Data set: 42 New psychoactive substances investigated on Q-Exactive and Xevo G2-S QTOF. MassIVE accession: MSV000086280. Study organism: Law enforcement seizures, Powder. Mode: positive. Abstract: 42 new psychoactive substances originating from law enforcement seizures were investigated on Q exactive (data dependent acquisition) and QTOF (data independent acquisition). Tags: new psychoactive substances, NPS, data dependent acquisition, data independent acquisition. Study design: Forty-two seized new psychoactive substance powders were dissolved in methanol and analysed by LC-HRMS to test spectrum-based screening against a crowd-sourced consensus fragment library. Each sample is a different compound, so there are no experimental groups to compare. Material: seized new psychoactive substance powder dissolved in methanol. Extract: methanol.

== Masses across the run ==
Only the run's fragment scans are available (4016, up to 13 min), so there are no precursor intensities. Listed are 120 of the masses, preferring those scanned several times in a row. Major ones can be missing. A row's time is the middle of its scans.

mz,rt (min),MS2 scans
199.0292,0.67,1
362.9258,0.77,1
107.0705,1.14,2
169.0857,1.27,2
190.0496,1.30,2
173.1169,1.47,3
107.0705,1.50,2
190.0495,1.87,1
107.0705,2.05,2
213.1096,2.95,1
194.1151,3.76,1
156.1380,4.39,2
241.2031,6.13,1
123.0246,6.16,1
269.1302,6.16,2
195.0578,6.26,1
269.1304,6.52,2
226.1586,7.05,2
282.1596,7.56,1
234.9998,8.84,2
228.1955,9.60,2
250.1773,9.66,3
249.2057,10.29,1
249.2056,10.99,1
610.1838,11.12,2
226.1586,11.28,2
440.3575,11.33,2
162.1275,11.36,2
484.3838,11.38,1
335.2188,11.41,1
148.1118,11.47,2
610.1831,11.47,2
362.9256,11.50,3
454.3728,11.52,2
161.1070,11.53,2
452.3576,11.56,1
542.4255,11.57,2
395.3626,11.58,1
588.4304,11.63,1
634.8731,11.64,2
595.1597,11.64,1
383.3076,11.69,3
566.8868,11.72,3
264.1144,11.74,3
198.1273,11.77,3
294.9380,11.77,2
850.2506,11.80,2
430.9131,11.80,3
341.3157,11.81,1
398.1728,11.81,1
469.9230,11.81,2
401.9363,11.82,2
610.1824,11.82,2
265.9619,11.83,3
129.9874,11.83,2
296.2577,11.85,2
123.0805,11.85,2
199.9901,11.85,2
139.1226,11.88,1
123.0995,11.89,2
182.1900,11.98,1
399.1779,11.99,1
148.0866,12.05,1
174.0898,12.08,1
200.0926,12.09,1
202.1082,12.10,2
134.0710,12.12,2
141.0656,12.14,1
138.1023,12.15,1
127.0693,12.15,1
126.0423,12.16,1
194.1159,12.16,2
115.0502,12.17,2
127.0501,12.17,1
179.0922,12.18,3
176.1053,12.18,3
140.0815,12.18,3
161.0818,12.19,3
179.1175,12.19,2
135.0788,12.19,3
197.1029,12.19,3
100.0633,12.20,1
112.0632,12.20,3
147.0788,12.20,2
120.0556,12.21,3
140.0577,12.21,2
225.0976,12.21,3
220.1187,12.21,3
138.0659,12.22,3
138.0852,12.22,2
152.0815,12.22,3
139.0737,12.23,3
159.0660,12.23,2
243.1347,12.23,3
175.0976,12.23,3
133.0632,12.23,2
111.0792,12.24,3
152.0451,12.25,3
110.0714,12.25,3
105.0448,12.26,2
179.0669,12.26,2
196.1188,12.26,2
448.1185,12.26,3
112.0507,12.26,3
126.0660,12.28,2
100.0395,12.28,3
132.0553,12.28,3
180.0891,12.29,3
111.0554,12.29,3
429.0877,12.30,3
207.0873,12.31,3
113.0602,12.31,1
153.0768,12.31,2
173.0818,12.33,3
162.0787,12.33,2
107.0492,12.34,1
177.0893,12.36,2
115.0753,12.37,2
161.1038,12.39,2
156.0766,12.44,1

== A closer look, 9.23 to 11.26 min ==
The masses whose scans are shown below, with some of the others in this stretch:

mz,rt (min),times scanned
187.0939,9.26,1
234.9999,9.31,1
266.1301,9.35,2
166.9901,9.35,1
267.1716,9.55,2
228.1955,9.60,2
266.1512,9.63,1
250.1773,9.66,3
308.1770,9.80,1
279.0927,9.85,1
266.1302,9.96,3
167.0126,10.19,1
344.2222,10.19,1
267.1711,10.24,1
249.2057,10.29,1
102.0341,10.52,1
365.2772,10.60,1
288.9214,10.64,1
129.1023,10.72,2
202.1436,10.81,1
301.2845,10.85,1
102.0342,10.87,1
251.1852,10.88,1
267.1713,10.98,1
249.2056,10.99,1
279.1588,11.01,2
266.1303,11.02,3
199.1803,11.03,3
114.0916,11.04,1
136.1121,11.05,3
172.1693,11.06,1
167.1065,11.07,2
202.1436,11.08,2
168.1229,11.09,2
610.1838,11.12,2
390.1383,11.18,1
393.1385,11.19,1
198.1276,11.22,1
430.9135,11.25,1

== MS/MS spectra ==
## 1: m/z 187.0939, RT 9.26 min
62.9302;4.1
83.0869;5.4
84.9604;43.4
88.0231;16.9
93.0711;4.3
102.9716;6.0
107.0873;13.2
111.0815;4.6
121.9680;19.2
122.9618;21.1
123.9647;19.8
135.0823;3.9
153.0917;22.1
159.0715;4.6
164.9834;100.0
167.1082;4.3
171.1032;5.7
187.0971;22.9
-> No formula scored well. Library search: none.

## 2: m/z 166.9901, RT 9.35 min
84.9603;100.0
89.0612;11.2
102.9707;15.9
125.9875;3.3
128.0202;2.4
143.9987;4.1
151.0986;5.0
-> Likely inorganic or metal-containing ion.

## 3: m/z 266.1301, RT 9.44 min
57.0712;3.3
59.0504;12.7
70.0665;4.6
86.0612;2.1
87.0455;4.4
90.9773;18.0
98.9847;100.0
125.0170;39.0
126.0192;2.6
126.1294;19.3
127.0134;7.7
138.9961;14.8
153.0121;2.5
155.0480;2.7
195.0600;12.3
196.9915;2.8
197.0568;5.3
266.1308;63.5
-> Peaks explained: 138.9961 C7H4ClO+, 126.1294 C8H16N+, 125.0170 C7H6Cl+, 59.0504 C3H7O+. The ion is C15H21ClNO+.

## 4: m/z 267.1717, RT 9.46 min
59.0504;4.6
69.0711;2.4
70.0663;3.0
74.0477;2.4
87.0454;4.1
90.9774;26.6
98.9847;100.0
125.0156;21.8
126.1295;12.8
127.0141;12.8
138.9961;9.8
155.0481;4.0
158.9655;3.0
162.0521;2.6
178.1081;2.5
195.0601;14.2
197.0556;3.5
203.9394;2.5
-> Likely formula C12H27O4P ([M+H]+, ion C12H28O4P+). Likely class: Organic phosphoric acids and derivatives.
Possible structures for C12H27O4P [M+H]+ (probability):
  Tributyl phosphate, CCCCOP(=O)(OCCCC)OCCCC: 24%
  Triisobutyl phosphate, CC(C)COP(=O)(OCC(C)C)OCC(C)C: 9%
  other: 67%

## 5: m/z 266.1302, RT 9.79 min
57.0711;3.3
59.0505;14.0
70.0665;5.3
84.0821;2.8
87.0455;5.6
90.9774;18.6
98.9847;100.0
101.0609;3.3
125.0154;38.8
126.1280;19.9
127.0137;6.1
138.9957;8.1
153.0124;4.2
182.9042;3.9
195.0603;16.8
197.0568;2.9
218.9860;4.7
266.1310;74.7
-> Fragments: 138.9957 C7H4ClO+, 126.1280 C8H16N+, 125.0154 C7H6Cl+, 70.0665 C4H8N+, 59.0505 C3H7O+. The ion is C15H21ClNO+.

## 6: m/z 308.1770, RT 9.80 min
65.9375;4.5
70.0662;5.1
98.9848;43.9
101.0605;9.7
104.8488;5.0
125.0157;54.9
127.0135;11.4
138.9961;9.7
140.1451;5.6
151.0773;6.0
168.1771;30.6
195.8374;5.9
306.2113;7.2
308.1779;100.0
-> Low-mass fragments fit 140.1451 C9H18N+, 70.0662 C4H8N+. No formula scored well. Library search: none.

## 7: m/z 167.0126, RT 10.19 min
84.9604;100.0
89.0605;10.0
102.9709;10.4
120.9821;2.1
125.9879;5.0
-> Likely inorganic or metal-containing ion.

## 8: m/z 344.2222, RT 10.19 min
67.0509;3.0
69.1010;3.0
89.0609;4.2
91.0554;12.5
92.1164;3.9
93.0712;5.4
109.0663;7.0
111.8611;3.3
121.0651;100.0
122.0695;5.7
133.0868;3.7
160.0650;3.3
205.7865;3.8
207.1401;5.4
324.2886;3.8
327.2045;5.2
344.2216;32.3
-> Assigned ions: 207.1401 C13H19O2+, 121.0651 C8H9O+, 109.0663 C7H9O+, 91.0554 C7H7+. The ion is C21H30NO3+. Likely class: Benzene and substituted derivatives.

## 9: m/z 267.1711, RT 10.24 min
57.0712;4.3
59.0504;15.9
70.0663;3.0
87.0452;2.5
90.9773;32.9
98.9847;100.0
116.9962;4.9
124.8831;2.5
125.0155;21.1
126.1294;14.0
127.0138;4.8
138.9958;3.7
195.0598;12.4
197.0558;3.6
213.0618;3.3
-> Assigned product ions: 98.9847 H4O4P+, 59.0504 C3H7O+, 57.0712 C4H9+. Likely formula C12H27O4P ([M+H]+, ion C12H28O4P+). Likely class: Organic phosphoric acids and derivatives.
Possible structures for C12H27O4P [M+H]+ (probability):
  Tributyl phosphate, CCCCOP(=O)(OCCCC)OCCCC: 24%
  Triisobutyl phosphate, CC(C)COP(=O)(OCC(C)C)OCC(C)C: 9%
  other: 67%

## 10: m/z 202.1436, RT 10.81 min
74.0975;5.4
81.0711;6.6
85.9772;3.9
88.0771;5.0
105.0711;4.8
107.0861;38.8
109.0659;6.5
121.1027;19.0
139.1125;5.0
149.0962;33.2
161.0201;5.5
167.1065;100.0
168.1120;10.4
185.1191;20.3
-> Fragment formulas: 167.1065 C10H15O2+, 107.0861 C8H11+. Likely formula C10H16O3 ([M+NH4]+, ion C10H20NO3+). Likely class: Lactones.
Possible structures for C10H16O3 [M+NH4]+ (probability):
  CC(=O)CCCCC1CCC(=O)O1 (in silico): 17%
  CC(=O)CCC1CC(=O)OC1(C)C: 3%
  6,6-dimethyl-5-(2-oxopropyl)oxan-2-one, CC(=O)CC1CCC(=O)OC1(C)C: 3%
  other: 77%

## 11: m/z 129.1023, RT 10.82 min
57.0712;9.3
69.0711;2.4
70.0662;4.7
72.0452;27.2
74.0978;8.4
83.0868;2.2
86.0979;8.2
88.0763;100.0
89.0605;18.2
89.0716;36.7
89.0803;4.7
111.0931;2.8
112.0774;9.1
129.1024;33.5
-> Peaks explained: 89.0716 C3H9N2O+, 88.0763 C4H10NO+, 72.0452 C3H6NO+, 57.0712 C4H9+. The ion is C6H13N2O+.

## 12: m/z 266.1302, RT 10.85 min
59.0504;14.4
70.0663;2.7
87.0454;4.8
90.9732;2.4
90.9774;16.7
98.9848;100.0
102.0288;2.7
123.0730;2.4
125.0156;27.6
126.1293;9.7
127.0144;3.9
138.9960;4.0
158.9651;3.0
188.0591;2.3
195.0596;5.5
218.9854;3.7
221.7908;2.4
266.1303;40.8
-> Low-mass fragments fit 126.1293 C8H16N+, 59.0504 C3H7O+. No formula scored well. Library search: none.

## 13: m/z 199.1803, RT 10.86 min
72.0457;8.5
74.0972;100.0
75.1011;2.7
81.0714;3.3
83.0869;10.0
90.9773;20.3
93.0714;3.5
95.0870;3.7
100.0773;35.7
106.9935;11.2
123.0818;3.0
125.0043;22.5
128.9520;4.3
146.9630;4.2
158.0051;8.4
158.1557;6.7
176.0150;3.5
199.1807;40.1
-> Fragment formulas: 100.0773 C5H10NO+, 83.0869 C6H11+, 74.0972 C4H12N+. Likely formula C11H22N2O ([M+H]+, ion C11H23N2O+). Likely class: Organic carbonic acids and derivatives.
Possible structures for C11H22N2O [M+H]+ (probability):
  3-cyclohexyl-1,1-diethylurea, CCN(CC)C(=O)NC1CCCCC1: 36%
  other: 64%

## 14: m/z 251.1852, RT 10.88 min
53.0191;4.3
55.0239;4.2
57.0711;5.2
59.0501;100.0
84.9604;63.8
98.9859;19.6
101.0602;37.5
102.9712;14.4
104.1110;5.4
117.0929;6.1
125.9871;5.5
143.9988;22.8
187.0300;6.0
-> Tentative composition C12H27O5+. This spectrum alone may not be enough to confirm it.
Possible structures for C12H26O5 [M+H]+ (probability):
  Tetrapropylene glycol, CC(O)COC(C)COC(C)COC(C)CO: 6%
  3-[3-[3-(3-hydroxypropoxy)propoxy]propoxy]propan-1-ol, OCCCOCCCOCCCOCCCO: 5%
  CC(O)COCC(C)OC(C)COCC(C)O: 3%
  other: 86%

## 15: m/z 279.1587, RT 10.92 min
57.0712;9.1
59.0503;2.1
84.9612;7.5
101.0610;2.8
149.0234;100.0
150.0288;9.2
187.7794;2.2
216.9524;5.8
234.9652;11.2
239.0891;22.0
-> Assigned product ions: 149.0234 C8H5O3+, 57.0712 C4H9+. Likely formula C16H22O4 ([M+H]+, ion C16H23O4+). Likely class: Benzene and substituted derivatives.

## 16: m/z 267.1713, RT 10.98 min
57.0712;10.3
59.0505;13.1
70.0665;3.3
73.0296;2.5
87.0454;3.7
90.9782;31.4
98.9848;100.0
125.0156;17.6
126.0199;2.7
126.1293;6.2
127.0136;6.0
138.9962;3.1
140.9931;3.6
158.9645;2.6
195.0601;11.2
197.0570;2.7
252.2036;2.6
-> Assigned ions: 98.9848 H4O4P+, 59.0505 C3H7O+, 57.0712 C4H9+. Likely formula C12H27O4P ([M+H]+, ion C12H28O4P+). Likely class: Organic phosphoric acids and derivatives.
Possible structures for C12H27O4P [M+H]+ (probability):
  Tributyl phosphate, CCCCOP(=O)(OCCCC)OCCCC: 24%
  Triisobutyl phosphate, CC(C)COP(=O)(OCC(C)C)OCC(C)C: 9%
  other: 67%

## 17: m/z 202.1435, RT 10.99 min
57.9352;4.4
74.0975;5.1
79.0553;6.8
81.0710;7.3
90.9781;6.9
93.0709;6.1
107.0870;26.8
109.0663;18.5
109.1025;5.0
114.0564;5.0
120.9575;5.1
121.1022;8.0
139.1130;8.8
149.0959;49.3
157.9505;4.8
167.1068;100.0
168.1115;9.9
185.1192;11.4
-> Peaks explained: 167.1068 C10H15O2+, 149.0959 C10H13O+, 109.0663 C7H9O+, 107.0870 C8H11+. Likely formula C10H16O3 ([M+NH4]+, ion C10H20NO3+). Likely class: Lactones.
Possible structures for C10H16O3 [M+NH4]+ (probability):
  CC(=O)CCCCC1CCC(=O)O1 (in silico): 17%
  CC(=O)CCC1CC(=O)OC1(C)C: 3%
  6,6-dimethyl-5-(2-oxopropyl)oxan-2-one, CC(=O)CC1CCC(=O)OC1(C)C: 3%
  other: 77%

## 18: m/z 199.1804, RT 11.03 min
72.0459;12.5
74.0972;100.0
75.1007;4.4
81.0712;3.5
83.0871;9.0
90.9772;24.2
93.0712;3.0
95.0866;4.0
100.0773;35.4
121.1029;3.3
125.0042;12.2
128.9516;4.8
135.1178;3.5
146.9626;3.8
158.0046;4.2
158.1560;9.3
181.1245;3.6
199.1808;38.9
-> Fragments: 100.0773 C5H10NO+, 95.0866 C7H11+, 83.0871 C6H11+, 74.0972 C4H12N+, 72.0459 C3H6NO+. Likely formula C11H22N2O ([M+H]+, ion C11H23N2O+). Likely class: Organic carbonic acids and derivatives.
Possible structures for C11H22N2O [M+H]+ (probability):
  3-cyclohexyl-1,1-diethylurea, CCN(CC)C(=O)NC1CCCCC1: 20%
  other: 80%

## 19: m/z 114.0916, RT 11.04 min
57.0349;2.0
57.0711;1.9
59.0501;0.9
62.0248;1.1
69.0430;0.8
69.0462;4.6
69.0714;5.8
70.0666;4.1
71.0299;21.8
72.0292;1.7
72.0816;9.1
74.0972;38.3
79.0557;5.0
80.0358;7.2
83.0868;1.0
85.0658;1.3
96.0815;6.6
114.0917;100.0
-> Fragments: 96.0815 C6H10N+, 79.0557 C6H7+, 72.0816 C4H10N+, 70.0666 C4H8N+, 69.0714 C5H9+, 57.0349 C3H5O+. Likely formula C6H11NO ([M+H]+, ion C6H12NO+).
Possible structures for C6H11NO [M+H]+ (probability):
  Caprolactam, OC1=NCCCCC1: 39%
  azepan-4-one, O=C1CCCNCC1: 3%
  2-Acetylpyrrolidine, CC(=O)C1CCCN1: 3%
  other: 55%

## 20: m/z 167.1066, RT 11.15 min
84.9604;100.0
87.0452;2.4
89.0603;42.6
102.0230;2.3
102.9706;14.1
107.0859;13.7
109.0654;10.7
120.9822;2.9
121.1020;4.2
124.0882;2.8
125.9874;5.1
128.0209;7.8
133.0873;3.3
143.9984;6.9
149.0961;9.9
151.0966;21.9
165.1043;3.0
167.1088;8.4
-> Precursor loses C2H4O2 to 107.0859, C6H6 to 89.0603. Fragment formulas: 149.0961 C10H13O+, 109.0654 C7H9O+, 107.0859 C8H11+. The ion is C10H15O2+. May be an in-source fragment. Much of the strong signal is not assigned to this ion.

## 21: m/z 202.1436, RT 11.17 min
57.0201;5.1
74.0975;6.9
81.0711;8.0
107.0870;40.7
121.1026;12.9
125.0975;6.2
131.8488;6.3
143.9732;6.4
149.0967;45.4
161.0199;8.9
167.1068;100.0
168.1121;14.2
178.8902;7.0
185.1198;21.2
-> Assigned ions: 167.1068 C10H15O2+, 149.0967 C10H13O+, 125.0975 C8H13O+, 121.1026 C9H13+, 107.0870 C8H11+, 81.0711 C6H9+. Likely formula C10H16O3 ([M+NH4]+, ion C10H20NO3+). Likely class: Lactones.
Possible structures for C10H16O3 [M+NH4]+ (probability):
  CC(=O)CCCCC1CCC(=O)O1 (in silico): 17%
  CC(=O)CCC1CC(=O)OC1(C)C: 3%
  6,6-dimethyl-5-(2-oxopropyl)oxan-2-one, CC(=O)CC1CCC(=O)OC1(C)C: 3%
  other: 77%

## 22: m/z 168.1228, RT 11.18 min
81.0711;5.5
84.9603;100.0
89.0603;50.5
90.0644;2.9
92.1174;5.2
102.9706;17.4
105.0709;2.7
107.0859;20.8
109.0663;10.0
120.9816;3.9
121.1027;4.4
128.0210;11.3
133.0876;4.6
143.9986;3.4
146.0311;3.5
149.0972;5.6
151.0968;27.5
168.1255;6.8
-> Precursor loses NH3 to 151.0968. Assigned product ions: 151.0968 C6H15O4+, 133.0876 C6H13O3+, 89.0603 C4H9O2+. Likely formula C6H14O4 ([M+NH4]+, ion C6H18NO4+). Much of the strong signal is not assigned to this ion.

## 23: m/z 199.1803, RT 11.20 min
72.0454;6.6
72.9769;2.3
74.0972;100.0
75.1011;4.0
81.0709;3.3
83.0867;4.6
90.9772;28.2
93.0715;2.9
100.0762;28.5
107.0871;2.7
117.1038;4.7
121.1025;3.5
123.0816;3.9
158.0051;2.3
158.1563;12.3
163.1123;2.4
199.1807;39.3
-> Assigned product ions: 100.0762 C5H10NO+, 74.0972 C4H12N+, 72.0454 C3H6NO+. Likely formula C11H22N2O ([M+H]+, ion C11H23N2O+). Likely class: Organic carbonic acids and derivatives.
Possible structures for C11H22N2O [M+H]+ (probability):
  3-cyclohexyl-1,1-diethylurea, CCN(CC)C(=O)NC1CCCCC1: 20%
  other: 80%

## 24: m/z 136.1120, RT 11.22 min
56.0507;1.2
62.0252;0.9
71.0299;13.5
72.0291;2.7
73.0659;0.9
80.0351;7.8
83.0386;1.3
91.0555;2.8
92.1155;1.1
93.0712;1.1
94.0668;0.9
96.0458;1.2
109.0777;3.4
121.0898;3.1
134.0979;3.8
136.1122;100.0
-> Precursor loses C2H7N to 91.0555. Peaks explained: 93.0712 C7H9+, 91.0555 C7H7+, 56.0507 C3H6N+. The ion is C9H14N+.

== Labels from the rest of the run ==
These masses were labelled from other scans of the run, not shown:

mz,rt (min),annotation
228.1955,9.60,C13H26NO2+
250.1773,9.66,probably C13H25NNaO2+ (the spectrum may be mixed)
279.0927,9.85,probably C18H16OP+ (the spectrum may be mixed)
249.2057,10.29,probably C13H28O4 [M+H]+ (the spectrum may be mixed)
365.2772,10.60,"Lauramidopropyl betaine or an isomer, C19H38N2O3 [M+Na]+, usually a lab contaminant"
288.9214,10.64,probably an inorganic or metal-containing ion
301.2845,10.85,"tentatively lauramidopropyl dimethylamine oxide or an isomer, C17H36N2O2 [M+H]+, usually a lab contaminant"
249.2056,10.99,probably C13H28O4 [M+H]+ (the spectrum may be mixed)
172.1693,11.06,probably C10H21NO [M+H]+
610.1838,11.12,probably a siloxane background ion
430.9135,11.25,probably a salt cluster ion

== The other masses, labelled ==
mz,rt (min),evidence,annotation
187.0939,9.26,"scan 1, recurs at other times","no label (perhaps background, or a peak's tail)"
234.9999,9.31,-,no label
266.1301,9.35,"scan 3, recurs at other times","probably C15H21ClNO+ (perhaps background, or a peak's tail)"
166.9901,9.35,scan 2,probably an inorganic or metal-containing ion
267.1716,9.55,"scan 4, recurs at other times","probably C12H27O4P [M+H]+ (perhaps background, or a peak's tail)"
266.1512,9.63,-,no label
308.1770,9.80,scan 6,no label
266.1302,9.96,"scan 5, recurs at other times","probably C15H21ClNO+ (perhaps background, or a peak's tail)"
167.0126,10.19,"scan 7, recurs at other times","probably an inorganic or metal-containing ion (perhaps background, or a peak's tail)"
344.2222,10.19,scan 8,C21H30NO3+
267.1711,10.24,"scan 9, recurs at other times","probably C12H27O4P [M+H]+ (perhaps background, or a peak's tail)"
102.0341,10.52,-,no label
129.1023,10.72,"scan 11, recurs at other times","C6H13N2O+ (perhaps background, or a peak's tail)"
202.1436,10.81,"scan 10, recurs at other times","probably C10H16O3 [M+NH4]+ (perhaps background, or a peak's tail)"
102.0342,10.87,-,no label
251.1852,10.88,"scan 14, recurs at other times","tentatively C12H27O5+ (perhaps background, or a peak's tail)"
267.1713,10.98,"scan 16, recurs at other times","probably C12H27O4P [M+H]+ (perhaps background, or a peak's tail)"
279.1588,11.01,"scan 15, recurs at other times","probably C16H22O4 [M+H]+ (perhaps background, or a peak's tail)"
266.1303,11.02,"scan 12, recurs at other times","no label (perhaps background, or a peak's tail)"
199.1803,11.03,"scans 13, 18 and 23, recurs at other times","probably C11H22N2O [M+H]+ (perhaps background, or a peak's tail)"
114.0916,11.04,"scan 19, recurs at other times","probably C6H11NO [M+H]+ (perhaps background, or a peak's tail)"
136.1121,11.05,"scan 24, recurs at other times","probably C9H14N+ (perhaps background, or a peak's tail)"
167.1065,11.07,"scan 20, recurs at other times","probably C10H15O2+ (the spectrum may be mixed) (perhaps background, or a peak's tail)"
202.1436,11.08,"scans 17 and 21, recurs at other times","probably C10H16O3 [M+NH4]+ (perhaps background, or a peak's tail)"
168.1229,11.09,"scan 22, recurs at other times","probably C6H14O4 [M+NH4]+ (the spectrum may be mixed) (perhaps background, or a peak's tail)"
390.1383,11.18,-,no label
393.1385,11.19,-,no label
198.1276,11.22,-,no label